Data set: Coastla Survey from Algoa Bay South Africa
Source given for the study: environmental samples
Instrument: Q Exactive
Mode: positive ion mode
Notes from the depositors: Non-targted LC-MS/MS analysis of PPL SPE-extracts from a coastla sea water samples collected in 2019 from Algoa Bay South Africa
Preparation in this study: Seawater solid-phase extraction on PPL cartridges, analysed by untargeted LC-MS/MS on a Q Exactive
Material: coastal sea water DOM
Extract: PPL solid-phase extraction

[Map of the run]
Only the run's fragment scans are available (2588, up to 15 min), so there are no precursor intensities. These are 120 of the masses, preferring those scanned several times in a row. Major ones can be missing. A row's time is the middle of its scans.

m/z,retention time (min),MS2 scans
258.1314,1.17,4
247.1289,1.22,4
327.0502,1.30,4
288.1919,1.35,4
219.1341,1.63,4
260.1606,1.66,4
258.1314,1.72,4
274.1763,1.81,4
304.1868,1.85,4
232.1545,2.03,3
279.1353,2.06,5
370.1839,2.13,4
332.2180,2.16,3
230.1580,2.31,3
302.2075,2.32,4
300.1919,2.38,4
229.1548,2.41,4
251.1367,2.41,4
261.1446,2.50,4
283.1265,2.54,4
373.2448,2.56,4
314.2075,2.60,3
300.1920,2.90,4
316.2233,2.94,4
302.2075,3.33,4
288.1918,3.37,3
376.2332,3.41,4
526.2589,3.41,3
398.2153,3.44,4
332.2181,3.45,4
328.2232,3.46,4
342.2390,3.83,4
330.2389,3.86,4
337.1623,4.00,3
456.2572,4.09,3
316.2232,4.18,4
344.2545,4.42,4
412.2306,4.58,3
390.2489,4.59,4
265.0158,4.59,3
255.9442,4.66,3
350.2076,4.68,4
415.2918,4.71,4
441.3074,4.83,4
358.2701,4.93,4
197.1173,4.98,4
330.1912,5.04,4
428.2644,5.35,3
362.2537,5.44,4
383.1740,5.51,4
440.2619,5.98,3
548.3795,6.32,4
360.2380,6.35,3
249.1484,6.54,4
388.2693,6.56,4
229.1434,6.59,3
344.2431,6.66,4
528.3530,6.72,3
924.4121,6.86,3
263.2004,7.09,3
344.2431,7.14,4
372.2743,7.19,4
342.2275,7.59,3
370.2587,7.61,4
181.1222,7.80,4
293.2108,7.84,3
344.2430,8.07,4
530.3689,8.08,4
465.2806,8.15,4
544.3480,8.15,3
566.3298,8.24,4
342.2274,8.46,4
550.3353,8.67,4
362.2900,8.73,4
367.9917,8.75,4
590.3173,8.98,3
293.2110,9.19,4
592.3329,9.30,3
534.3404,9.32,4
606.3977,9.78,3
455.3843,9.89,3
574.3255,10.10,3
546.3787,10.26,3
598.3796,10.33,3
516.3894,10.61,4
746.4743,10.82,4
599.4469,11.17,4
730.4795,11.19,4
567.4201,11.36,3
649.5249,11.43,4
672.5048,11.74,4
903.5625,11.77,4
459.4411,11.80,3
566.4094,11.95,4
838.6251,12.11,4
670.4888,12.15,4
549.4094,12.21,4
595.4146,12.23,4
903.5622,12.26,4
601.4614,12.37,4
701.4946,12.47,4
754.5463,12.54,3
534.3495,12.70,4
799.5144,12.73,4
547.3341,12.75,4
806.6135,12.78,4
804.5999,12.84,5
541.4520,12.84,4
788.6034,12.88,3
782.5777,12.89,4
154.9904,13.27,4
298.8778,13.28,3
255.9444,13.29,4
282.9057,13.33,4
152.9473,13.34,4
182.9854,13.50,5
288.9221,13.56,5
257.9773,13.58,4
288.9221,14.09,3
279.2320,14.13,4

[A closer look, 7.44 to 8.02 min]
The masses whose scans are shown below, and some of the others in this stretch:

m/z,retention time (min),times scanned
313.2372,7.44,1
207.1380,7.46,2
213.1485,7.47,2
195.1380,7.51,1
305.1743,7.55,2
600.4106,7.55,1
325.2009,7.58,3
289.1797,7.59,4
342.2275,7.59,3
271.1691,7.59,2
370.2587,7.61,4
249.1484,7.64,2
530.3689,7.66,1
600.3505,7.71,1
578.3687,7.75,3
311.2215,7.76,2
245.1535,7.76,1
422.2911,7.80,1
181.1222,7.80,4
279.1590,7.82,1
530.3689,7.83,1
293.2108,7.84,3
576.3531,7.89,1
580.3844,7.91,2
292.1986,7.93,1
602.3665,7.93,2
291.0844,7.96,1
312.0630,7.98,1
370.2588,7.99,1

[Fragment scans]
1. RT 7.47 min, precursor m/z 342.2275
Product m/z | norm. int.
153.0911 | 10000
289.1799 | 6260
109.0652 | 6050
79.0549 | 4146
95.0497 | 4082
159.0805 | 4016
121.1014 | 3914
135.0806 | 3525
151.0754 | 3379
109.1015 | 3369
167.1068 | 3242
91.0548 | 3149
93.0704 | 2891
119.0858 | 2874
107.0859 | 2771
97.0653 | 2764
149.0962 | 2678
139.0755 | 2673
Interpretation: C18H32NO5+; most likely C18H28O5 as [M+NH4]+. No structure assigned.
Assigned peaks: 79.0549 C6H7+ | 91.0548 C7H7+ | 93.0704 C7H9+ | 95.0497 C6H7O+ | 97.0653 C6H9O+ | 107.0859 C8H11+ | 109.0652 C7H9O+ | 109.1015 C8H13+ | 119.0858 C9H11+ | 121.1014 C9H13+ | 135.0806 C9H11O+ | 139.0755 C8H11O2+ | 149.0962 C10H13O+ | 151.0754 C9H11O2+ | 153.0911 C9H13O2+ | 159.0805 C11H11O+ | 167.1068 C10H15O2+ | 289.1799 C18H25O3+ (2 H2O + NH3 lost)

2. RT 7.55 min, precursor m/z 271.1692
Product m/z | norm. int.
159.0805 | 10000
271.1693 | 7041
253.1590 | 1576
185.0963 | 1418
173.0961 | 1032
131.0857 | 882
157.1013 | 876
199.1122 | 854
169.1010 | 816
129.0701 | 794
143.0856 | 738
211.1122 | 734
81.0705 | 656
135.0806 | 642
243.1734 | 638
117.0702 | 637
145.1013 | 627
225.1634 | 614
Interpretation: Ion formula C18H23O2+; adduct and structure open.
Assigned peaks: 81.0705 C6H9+ | 117.0702 C9H9+ | 129.0701 C10H9+ | 131.0857 C10H11+ | 135.0806 C9H11O+ | 143.0856 C11H11+ | 145.1013 C11H13+ | 157.1013 C12H13+ | 159.0805 C11H11O+ | 169.1010 C13H13+ | 173.0961 C12H13O+ (C6H10O lost) | 185.0963 C13H13O+ (C5H10O lost) | 199.1122 C14H15O+ (C4H8O lost) | 211.1122 C15H15O+ (C3H8O lost) | 225.1634 C17H21+ (CH2O2 lost) | 253.1590 C18H21O+ (H2O lost) | 271.1693 C18H23O2+ precursor

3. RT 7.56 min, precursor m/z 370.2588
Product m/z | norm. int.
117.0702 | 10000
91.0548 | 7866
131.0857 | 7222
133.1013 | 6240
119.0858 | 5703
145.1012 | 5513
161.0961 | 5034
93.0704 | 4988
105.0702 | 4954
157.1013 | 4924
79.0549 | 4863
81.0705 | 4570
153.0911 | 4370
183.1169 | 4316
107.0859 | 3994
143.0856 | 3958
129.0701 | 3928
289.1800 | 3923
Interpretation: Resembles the [M+NH4]+ spectrum of 7-hydroxy-1,4a-dimethyl-9-oxo-7-propan-2-yl-2,3,4,4b,5,6,10,10a-octahydrophenanthrene-1-carboxylic acid (CC(C)C1(O)C=C2C(=O)CC3C(C)(C(=O)O)CCCC3(C)C2CC1, m/z 352.2482); the precursor differs by +H2O. Ion formula C20H36NO5+. The scaffold is a hypothesis.
Assigned peaks: 79.0549 C6H7+ | 81.0705 C6H9+ | 91.0548 C7H7+ | 93.0704 C7H9+ | 105.0702 C8H9+ | 107.0859 C8H11+ | 117.0702 C9H9+ | 119.0858 C9H11+ | 129.0701 C10H9+ | 131.0857 C10H11+ | 133.1013 C10H13+ | 143.0856 C11H11+ | 145.1012 C11H13+ | 153.0911 C9H13O2+ | 157.1013 C12H13+ | 161.0961 C11H13O+ | 183.1169 C14H15+

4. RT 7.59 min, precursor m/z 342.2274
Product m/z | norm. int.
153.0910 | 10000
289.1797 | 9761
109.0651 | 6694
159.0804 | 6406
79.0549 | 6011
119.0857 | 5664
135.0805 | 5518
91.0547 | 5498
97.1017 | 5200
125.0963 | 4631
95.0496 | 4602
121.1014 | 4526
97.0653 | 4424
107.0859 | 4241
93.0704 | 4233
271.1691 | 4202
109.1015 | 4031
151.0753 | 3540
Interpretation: C18H32NO5+; most likely C18H28O5 as [M+NH4]+. No structure assigned.
Assigned peaks: 79.0549 C6H7+ | 91.0547 C7H7+ | 93.0704 C7H9+ | 95.0496 C6H7O+ | 97.0653 C6H9O+ | 97.1017 C7H13+ | 107.0859 C8H11+ | 109.0651 C7H9O+ | 109.1015 C8H13+ | 119.0857 C9H11+ | 121.1014 C9H13+ | 125.0963 C8H13O+ | 135.0805 C9H11O+ | 151.0753 C9H11O2+ | 153.0910 C9H13O2+ | 159.0804 C11H11O+ | 271.1691 C18H23O2+ | 289.1797 C18H25O3+ (2 H2O + NH3 lost)

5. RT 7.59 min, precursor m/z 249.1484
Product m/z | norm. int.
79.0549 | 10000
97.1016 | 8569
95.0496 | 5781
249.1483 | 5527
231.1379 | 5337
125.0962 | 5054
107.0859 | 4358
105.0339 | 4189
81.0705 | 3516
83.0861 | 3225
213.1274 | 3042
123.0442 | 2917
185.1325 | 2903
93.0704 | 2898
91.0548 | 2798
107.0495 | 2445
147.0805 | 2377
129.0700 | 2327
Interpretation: Ion formula C15H21O3+; adduct and structure open.
Assigned peaks: 79.0549 C6H7+ | 81.0705 C6H9+ | 83.0861 C6H11+ | 91.0548 C7H7+ | 93.0704 C7H9+ | 95.0496 C6H7O+ | 97.1016 C7H13+ | 105.0339 C7H5O+ | 107.0495 C7H7O+ | 107.0859 C8H11+ | 123.0442 C7H7O2+ | 125.0962 C8H13O+ | 129.0700 C10H9+ | 147.0805 C10H11O+ | 185.1325 C14H17+ (CH2O2 + H2O lost) | 213.1274 C15H17O+ (2 H2O lost) | 231.1379 C15H19O2+ (H2O lost) | 249.1483 C15H21O3+ precursor

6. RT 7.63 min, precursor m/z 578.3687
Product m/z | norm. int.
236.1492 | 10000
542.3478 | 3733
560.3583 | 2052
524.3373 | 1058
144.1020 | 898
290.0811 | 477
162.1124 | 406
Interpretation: Ion formula C32H52NO8+; adduct and structure open.
Assigned peaks: 144.1020 C7H14NO2+ | 162.1124 C7H16NO3+ | 236.1492 C10H22NO5+ | 290.0811 C18H12NO3+ | 524.3373 C32H46NO5+ (3 H2O lost) | 542.3478 C32H48NO6+ (2 H2O lost) | 560.3583 C32H50NO7+ (H2O lost)

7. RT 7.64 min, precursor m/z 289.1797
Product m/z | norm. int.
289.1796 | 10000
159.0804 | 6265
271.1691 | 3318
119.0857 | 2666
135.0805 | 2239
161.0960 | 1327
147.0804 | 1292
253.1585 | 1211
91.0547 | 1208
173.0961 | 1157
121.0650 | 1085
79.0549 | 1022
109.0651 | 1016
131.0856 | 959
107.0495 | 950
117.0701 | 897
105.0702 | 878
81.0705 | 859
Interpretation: Ion formula C18H25O3+; adduct and structure open.
Assigned peaks: 79.0549 C6H7+ | 81.0705 C6H9+ | 91.0547 C7H7+ | 105.0702 C8H9+ | 107.0495 C7H7O+ | 109.0651 C7H9O+ | 117.0701 C9H9+ | 119.0857 C9H11+ | 121.0650 C8H9O+ | 131.0856 C10H11+ | 135.0805 C9H11O+ | 147.0804 C10H11O+ | 159.0804 C11H11O+ | 161.0960 C11H13O+ | 173.0961 C12H13O+ | 253.1585 C18H21O+ (2 H2O lost) | 271.1691 C18H23O2+ (H2O lost) | 289.1796 C18H25O3+ precursor

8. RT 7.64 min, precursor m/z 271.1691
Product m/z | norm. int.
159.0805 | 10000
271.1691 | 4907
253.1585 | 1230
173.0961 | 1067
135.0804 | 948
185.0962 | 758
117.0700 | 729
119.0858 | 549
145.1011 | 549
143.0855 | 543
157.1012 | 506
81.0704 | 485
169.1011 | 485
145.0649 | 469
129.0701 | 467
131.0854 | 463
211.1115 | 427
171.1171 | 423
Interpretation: Ion formula C18H23O2+; adduct and structure open.
Assigned peaks: 81.0704 C6H9+ | 117.0700 C9H9+ | 119.0858 C9H11+ | 129.0701 C10H9+ | 131.0854 C10H11+ | 135.0804 C9H11O+ | 143.0855 C11H11+ | 145.0649 C10H9O+ | 145.1011 C11H13+ | 157.1012 C12H13+ | 159.0805 C11H11O+ | 169.1011 C13H13+ | 171.1171 C13H15+ | 173.0961 C12H13O+ (C6H10O lost) | 185.0962 C13H13O+ (C5H10O lost) | 211.1115 C15H15O+ (C3H8O lost) | 253.1585 C18H21O+ (H2O lost) | 271.1691 C18H23O2+ precursor

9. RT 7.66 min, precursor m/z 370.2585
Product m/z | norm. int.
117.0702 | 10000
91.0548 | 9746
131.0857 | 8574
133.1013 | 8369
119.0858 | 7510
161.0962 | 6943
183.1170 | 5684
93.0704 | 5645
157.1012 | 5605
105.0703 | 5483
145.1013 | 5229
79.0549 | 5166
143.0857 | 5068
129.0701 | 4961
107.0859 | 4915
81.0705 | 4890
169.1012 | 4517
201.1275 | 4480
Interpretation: Level 3: related to the [M+NH4]+ ion of 7-hydroxy-1,4a-dimethyl-9-oxo-7-propan-2-yl-2,3,4,4b,5,6,10,10a-octahydrophenanthrene-1-carboxylic acid, CC(C)C1(O)C=C2C(=O)CC3C(C)(C(=O)O)CCCC3(C)C2CC1, with +H2O (+18.0106 Da). Ion formula C20H36NO5+. The scaffold is a hypothesis.
Assigned peaks: 79.0549 C6H7+ | 81.0705 C6H9+ | 91.0548 C7H7+ | 93.0704 C7H9+ | 105.0703 C8H9+ | 107.0859 C8H11+ | 117.0702 C9H9+ | 119.0858 C9H11+ | 129.0701 C10H9+ | 131.0857 C10H11+ | 133.1013 C10H13+ | 143.0857 C11H11+ | 145.1013 C11H13+ | 157.1012 C12H13+ | 161.0962 C11H13O+ | 169.1012 C13H13+ | 183.1170 C14H15+ | 201.1275 C14H17O+

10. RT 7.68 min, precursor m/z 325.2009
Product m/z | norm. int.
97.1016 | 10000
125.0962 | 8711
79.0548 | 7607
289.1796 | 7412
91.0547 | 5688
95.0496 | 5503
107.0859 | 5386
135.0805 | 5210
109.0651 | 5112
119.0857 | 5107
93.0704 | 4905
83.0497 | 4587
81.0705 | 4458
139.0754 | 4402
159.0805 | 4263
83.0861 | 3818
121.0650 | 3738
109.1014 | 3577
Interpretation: Ion formula C18H29O5+; adduct and structure open.
Assigned peaks: 79.0548 C6H7+ | 81.0705 C6H9+ | 83.0497 C5H7O+ | 83.0861 C6H11+ | 91.0547 C7H7+ | 93.0704 C7H9+ | 95.0496 C6H7O+ | 97.1016 C7H13+ | 107.0859 C8H11+ | 109.0651 C7H9O+ | 109.1014 C8H13+ | 119.0857 C9H11+ | 121.0650 C8H9O+ | 125.0962 C8H13O+ | 135.0805 C9H11O+ | 139.0754 C8H11O2+ | 159.0805 C11H11O+ | 289.1796 C18H25O3+ (2 H2O lost)

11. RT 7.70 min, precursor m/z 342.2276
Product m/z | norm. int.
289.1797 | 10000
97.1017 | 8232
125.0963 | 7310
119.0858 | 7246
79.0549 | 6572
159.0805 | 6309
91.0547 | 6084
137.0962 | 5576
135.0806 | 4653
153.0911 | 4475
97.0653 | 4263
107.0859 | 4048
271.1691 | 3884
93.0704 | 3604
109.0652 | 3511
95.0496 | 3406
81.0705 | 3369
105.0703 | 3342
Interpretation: C18H32NO5+; most likely C18H28O5 as [M+NH4]+. No structure assigned.
Assigned peaks: 79.0549 C6H7+ | 81.0705 C6H9+ | 91.0547 C7H7+ | 93.0704 C7H9+ | 95.0496 C6H7O+ | 97.0653 C6H9O+ | 97.1017 C7H13+ | 105.0703 C8H9+ | 107.0859 C8H11+ | 109.0652 C7H9O+ | 119.0858 C9H11+ | 125.0963 C8H13O+ | 135.0806 C9H11O+ | 137.0962 C9H13O+ | 153.0911 C9H13O2+ | 159.0805 C11H11O+ | 271.1691 C18H23O2+ | 289.1797 C18H25O3+ (2 H2O + NH3 lost)

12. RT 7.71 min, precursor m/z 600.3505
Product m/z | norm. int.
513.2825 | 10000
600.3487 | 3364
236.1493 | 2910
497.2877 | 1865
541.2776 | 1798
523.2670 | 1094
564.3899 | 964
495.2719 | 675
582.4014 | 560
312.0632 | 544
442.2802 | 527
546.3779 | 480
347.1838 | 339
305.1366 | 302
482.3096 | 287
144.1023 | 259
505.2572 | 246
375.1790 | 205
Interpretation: Tentatively the lipid LDGTS 22:6;O2 (C32H51NO8, [M+Na]+). Another ion of the same compound would help confirm this.
Assigned peaks: 236.1493 C10H22NO5+ | 442.2802 C23H40NO7+ | 495.2719 C28H40NaO6+ | 497.2877 C28H42NaO6+ | 513.2825 C28H42NaO7+ (C4H9NO lost) | 541.2776 C29H42NaO8+ (C3H9N lost) | 600.3487 C32H51NNaO8+ precursor

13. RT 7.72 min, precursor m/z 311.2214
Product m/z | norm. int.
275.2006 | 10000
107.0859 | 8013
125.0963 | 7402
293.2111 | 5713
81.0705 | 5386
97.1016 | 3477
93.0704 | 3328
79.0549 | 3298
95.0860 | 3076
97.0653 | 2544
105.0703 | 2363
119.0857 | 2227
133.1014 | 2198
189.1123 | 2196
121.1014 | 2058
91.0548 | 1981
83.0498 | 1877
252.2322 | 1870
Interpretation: The ion is best explained as C18H31O4+.
Assigned peaks: 79.0549 C6H7+ | 81.0705 C6H9+ | 83.0498 C5H7O+ | 91.0548 C7H7+ | 93.0704 C7H9+ | 95.0860 C7H11+ | 97.0653 C6H9O+ | 97.1016 C7H13+ | 105.0703 C8H9+ | 107.0859 C8H11+ | 119.0857 C9H11+ | 121.1014 C9H13+ | 125.0963 C8H13O+ | 133.1014 C10H13+ | 189.1123 C9H17O4+ | 275.2006 C18H27O2+ (2 H2O lost) | 293.2111 C18H29O3+ (H2O lost)

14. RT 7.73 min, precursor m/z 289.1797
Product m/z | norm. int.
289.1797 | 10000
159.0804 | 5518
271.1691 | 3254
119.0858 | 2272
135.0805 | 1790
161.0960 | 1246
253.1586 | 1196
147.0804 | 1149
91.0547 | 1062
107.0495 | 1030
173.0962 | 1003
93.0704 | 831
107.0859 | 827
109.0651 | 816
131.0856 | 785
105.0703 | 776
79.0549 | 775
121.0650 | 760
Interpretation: Level 3: related to the [M+H]+ ion of a known compound, CCCCC=CC=CC1=C(C=CCCCCC(=O)O)CCC1=O, with -C2H4 (-28.0313 Da). Formula C18H24O3, [M+H]+. The scaffold is a hypothesis.
Assigned peaks: 79.0549 C6H7+ | 91.0547 C7H7+ | 93.0704 C7H9+ | 105.0703 C8H9+ | 107.0495 C7H7O+ | 119.0858 C9H11+ | 121.0650 C8H9O+ | 131.0856 C10H11+ | 135.0805 C9H11O+ | 147.0804 C10H11O+ | 159.0804 C11H11O+ | 161.0960 C11H13O+ | 173.0962 C12H13O+ | 253.1586 C18H21O+ (2 H2O lost) | 271.1691 C18H23O2+ (H2O lost) | 289.1797 C18H25O3+ precursor

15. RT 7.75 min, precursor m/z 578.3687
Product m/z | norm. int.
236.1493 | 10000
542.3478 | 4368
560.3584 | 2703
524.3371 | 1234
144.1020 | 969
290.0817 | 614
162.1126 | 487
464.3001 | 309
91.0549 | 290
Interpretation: Appears at about the same time as scan 12, and together they fit one molecule, C32H51NO8, as [M+Na]+ there and [M+H]+ here. So this ion is probably C32H52NO8+.
Assigned peaks: 144.1020 C7H14NO2+ | 162.1126 C7H16NO3+ | 236.1493 C10H22NO5+ | 290.0817 C18H12NO3+ | 524.3371 C32H46NO5+ (3 H2O lost) | 542.3478 C32H48NO6+ (2 H2O lost) | 560.3584 C32H50NO7+ (H2O lost)

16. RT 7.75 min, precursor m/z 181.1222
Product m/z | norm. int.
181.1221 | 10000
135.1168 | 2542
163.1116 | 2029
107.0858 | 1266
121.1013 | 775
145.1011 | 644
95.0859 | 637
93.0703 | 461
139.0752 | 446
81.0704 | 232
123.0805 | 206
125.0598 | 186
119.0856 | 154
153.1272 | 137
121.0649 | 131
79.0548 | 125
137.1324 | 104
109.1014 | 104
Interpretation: Putatively Dihydroactinidiolide (C11H16O2, [M+H]+): CC1(C)CCCC2(C)OC(=O)C=C12.
Assigned peaks: 79.0548 C6H7+ | 81.0704 C6H9+ | 93.0703 C7H9+ (C4H8O2 lost) | 95.0859 C7H11+ (C4H6O2 lost) | 107.0858 C8H11+ (C3H6O2 lost) | 109.1014 C8H13+ (C3H4O2 lost) | 119.0856 C9H11+ (C2H6O2 lost) | 121.0649 C8H9O+ (C3H8O lost) | 121.1013 C9H13+ (C2H4O2 lost) | 123.0805 C8H11O+ (C3H6O lost) | 125.0598 C7H9O2+ (C4H8 lost) | 135.1168 C10H15+ (CH2O2 lost) | 137.1324 C10H17+ (CO2 lost) | 139.0752 C8H11O2+ (C3H6 lost) | 145.1011 C11H13+ (2 H2O lost) | 153.1272 C10H17O+ (CO lost) | 163.1116 C11H15O+ (H2O lost) | 181.1221 C11H17O2+ precursor

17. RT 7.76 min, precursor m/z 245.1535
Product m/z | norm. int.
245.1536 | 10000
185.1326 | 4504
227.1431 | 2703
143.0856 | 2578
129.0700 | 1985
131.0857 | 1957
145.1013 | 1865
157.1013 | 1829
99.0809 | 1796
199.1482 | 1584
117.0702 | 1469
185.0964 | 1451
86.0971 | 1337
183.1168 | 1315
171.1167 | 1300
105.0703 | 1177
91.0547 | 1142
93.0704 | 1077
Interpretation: Precursor loses H2O to 227.1431, CH2O2 to 199.1482, C2H4O2 to 185.1326. Low-mass fragments fit 171.1167 C13H15+, 157.1013 C12H13+, 145.1013 C11H13+, 143.0856 C11H11+, 131.0857 C10H11+, 129.0700 C10H9+, 117.0702 C9H9+, 105.0703 C8H9+, 99.0809 C6H11O+, 93.0704 C7H9+, 91.0547 C7H7+, 86.0971 C5H12N+.

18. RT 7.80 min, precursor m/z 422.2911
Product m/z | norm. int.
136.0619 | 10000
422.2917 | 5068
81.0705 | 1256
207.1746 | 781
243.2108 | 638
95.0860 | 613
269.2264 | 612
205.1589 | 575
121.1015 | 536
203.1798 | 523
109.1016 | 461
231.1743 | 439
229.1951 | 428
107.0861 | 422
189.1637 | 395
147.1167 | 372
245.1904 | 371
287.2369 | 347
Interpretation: Formula candidates: C25H36N5O+, score 0.54. Under C25H36N5O+: peaks explained: 269.2264 C20H29+, 243.2108 C18H27+, 231.1743 C16H23O+, 229.1951 C17H25+, 207.1746 C14H23O+, 205.1589 C14H21O+, 203.1798 C15H23+, 136.0619 C5H6N5+, 121.1015 C9H13+, 109.1016 C8H13+, 107.0861 C8H11+, 95.0860 C7H11+, 81.0705 C6H9+.

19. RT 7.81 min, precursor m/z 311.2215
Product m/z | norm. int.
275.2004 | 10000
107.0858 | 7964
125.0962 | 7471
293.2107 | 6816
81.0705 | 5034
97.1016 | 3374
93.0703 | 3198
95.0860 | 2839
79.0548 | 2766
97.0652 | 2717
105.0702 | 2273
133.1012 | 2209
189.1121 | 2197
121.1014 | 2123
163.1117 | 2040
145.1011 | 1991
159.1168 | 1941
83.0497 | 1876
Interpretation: Ion formula C18H31O4+; adduct and structure open.
Assigned peaks: 79.0548 C6H7+ | 81.0705 C6H9+ | 83.0497 C5H7O+ | 93.0703 C7H9+ | 95.0860 C7H11+ | 97.0652 C6H9O+ | 97.1016 C7H13+ | 105.0702 C8H9+ | 107.0858 C8H11+ | 121.1014 C9H13+ | 125.0962 C8H13O+ | 133.1012 C10H13+ | 145.1011 C11H13+ | 159.1168 C12H15+ | 163.1117 C11H15O+ | 189.1121 C9H17O4+ | 275.2004 C18H27O2+ (2 H2O lost) | 293.2107 C18H29O3+ (H2O lost)

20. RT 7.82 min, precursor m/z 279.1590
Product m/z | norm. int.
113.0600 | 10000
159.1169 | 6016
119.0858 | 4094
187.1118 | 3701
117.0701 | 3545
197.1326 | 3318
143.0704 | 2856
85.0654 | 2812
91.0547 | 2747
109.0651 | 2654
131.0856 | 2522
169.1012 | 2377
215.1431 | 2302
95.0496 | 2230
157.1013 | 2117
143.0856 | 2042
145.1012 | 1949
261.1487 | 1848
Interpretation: Ion formula C16H23O4+; adduct and structure open.
Assigned peaks: 85.0654 C5H9O+ | 91.0547 C7H7+ | 95.0496 C6H7O+ | 109.0651 C7H9O+ | 113.0600 C6H9O2+ | 117.0701 C9H9+ | 119.0858 C9H11+ | 131.0856 C10H11+ | 143.0704 C7H11O3+ | 143.0856 C11H11+ | 145.1012 C11H13+ | 157.1013 C12H13+ | 159.1169 C12H15+ | 169.1012 C13H13+ | 187.1118 C13H15O+ (C3H8O3 lost) | 197.1326 C15H17+ | 215.1431 C15H19O+ (CH2O2 + H2O lost) | 261.1487 C16H21O3+ (H2O lost)

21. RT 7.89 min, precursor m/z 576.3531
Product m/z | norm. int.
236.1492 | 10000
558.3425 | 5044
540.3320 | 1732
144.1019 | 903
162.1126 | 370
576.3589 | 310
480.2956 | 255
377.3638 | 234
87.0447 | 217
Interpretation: Ion formula probably C32H50NO8+.
Assigned peaks: 144.1019 C7H14NO2+ | 236.1492 C10H22NO5+ | 540.3320 C32H46NO6+ (2 H2O lost) | 558.3425 C32H48NO7+ (H2O lost) | 576.3589 C32H50NO8+ precursor

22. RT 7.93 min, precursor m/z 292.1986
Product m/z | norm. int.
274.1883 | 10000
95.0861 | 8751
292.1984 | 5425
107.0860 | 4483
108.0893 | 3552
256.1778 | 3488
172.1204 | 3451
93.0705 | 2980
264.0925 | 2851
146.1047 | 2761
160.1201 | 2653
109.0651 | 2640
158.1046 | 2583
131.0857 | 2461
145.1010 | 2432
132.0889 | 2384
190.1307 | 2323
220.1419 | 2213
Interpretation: Ion formula C18H27O3+; adduct and structure open. The selected precursor is its M+1 isotope peak.

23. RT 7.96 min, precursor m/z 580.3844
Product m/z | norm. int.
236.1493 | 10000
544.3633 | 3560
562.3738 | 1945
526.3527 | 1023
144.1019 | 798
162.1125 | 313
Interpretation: Ion formula C32H54NO8+; adduct and structure open.
Assigned peaks: 144.1019 C7H14NO2+ | 236.1493 C10H22NO5+ | 526.3527 C32H48NO5+ (3 H2O lost) | 544.3633 C32H50NO6+ (2 H2O lost) | 562.3738 C32H52NO7+ (H2O lost)

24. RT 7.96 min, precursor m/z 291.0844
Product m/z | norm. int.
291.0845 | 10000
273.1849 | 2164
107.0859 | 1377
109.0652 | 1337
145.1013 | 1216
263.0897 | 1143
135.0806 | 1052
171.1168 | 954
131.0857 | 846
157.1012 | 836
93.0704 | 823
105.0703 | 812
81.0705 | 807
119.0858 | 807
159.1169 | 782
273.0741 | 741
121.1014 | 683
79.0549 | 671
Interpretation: Ion formula probably C13H16NaO6+.
Assigned peaks: 79.0549 C6H7+ | 81.0705 C6H9+ | 93.0704 C7H9+ | 105.0703 C8H9+ | 107.0859 C8H11+ | 109.0652 C7H9O+ | 119.0858 C9H11+ | 121.1014 C9H13+ | 131.0857 C10H11+ | 135.0806 C9H11O+ | 145.1013 C11H13+ | 263.0897 C12H16NaO5+ (CO lost) | 273.0741 C13H14NaO5+ (H2O lost) | 291.0845 C13H16NaO6+ precursor

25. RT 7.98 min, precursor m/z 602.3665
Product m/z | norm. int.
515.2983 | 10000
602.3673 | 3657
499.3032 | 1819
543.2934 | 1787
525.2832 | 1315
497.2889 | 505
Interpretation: Ion formula C32H53NNaO8+; adduct and structure open. Another ion of the same compound would help confirm this.
Assigned peaks: 499.3032 C28H44NaO6+ | 515.2983 C28H44NaO7+ (C4H9NO lost) | 543.2934 C29H44NaO8+ (C3H9N lost) | 602.3673 C32H53NNaO8+ precursor

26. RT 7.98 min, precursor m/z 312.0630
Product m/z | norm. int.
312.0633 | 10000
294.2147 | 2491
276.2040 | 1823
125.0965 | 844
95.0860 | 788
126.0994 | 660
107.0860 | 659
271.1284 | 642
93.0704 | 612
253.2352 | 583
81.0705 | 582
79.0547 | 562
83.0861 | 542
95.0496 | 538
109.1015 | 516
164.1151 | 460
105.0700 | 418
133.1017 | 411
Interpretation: Low-mass fragments fit 133.1017 C10H13+, 125.0965 C8H13O+, 109.1015 C8H13+, 107.0860 C8H11+, 105.0700 C8H9+, 95.0860 C7H11+, 95.0496 C6H7O+, 93.0704 C7H9+, 83.0861 C6H11+, 81.0705 C6H9+, 79.0547 C6H7+.

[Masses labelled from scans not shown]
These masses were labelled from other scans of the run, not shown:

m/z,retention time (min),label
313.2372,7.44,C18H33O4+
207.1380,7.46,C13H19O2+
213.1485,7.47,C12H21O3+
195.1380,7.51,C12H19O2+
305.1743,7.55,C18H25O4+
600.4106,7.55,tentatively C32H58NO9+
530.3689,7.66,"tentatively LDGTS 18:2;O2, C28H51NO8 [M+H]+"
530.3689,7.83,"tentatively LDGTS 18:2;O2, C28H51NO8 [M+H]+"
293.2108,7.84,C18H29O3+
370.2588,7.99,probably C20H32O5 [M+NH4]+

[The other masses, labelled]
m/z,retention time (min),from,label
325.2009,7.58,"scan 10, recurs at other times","C18H29O5+ (perhaps background, or a peak's tail)"
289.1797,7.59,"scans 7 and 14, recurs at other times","probably C18H24O3 [M+H]+ (perhaps background, or a peak's tail)"
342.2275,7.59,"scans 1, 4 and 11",probably C18H28O5 [M+NH4]+
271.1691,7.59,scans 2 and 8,C18H23O2+
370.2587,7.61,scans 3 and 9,C20H36NO5+
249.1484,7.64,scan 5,C15H21O3+
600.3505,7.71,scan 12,"tentatively LDGTS 22:6;O2, C32H51NO8 [M+Na]+"
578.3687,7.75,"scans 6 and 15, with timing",probably [M+H]+ of the molecule that gives 600.3505 (tentatively LDGTS 22:6;O2)
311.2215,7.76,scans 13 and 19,C18H31O4+
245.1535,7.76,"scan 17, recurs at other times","not assigned (perhaps background, or a peak's tail)"
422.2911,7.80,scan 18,not assigned
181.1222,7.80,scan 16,"putatively Dihydroactinidiolide, C11H16O2 [M+H]+"
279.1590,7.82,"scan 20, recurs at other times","C16H23O4+ (perhaps background, or a peak's tail)"
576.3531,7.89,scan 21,tentatively C32H50NO8+
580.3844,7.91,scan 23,C32H54NO8+
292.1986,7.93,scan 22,perhaps an isotope peak of C18H27O3+
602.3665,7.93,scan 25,probably C32H53NNaO8+
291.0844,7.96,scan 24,tentatively C13H16NaO6+
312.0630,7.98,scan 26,not assigned

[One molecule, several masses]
- At 7.71 min, 2 masses probably come from one molecule, tentatively LDGTS 22:6;O2 (C32H51NO8): 600.3505 [M+Na]+ and 578.3687 [M+H]+.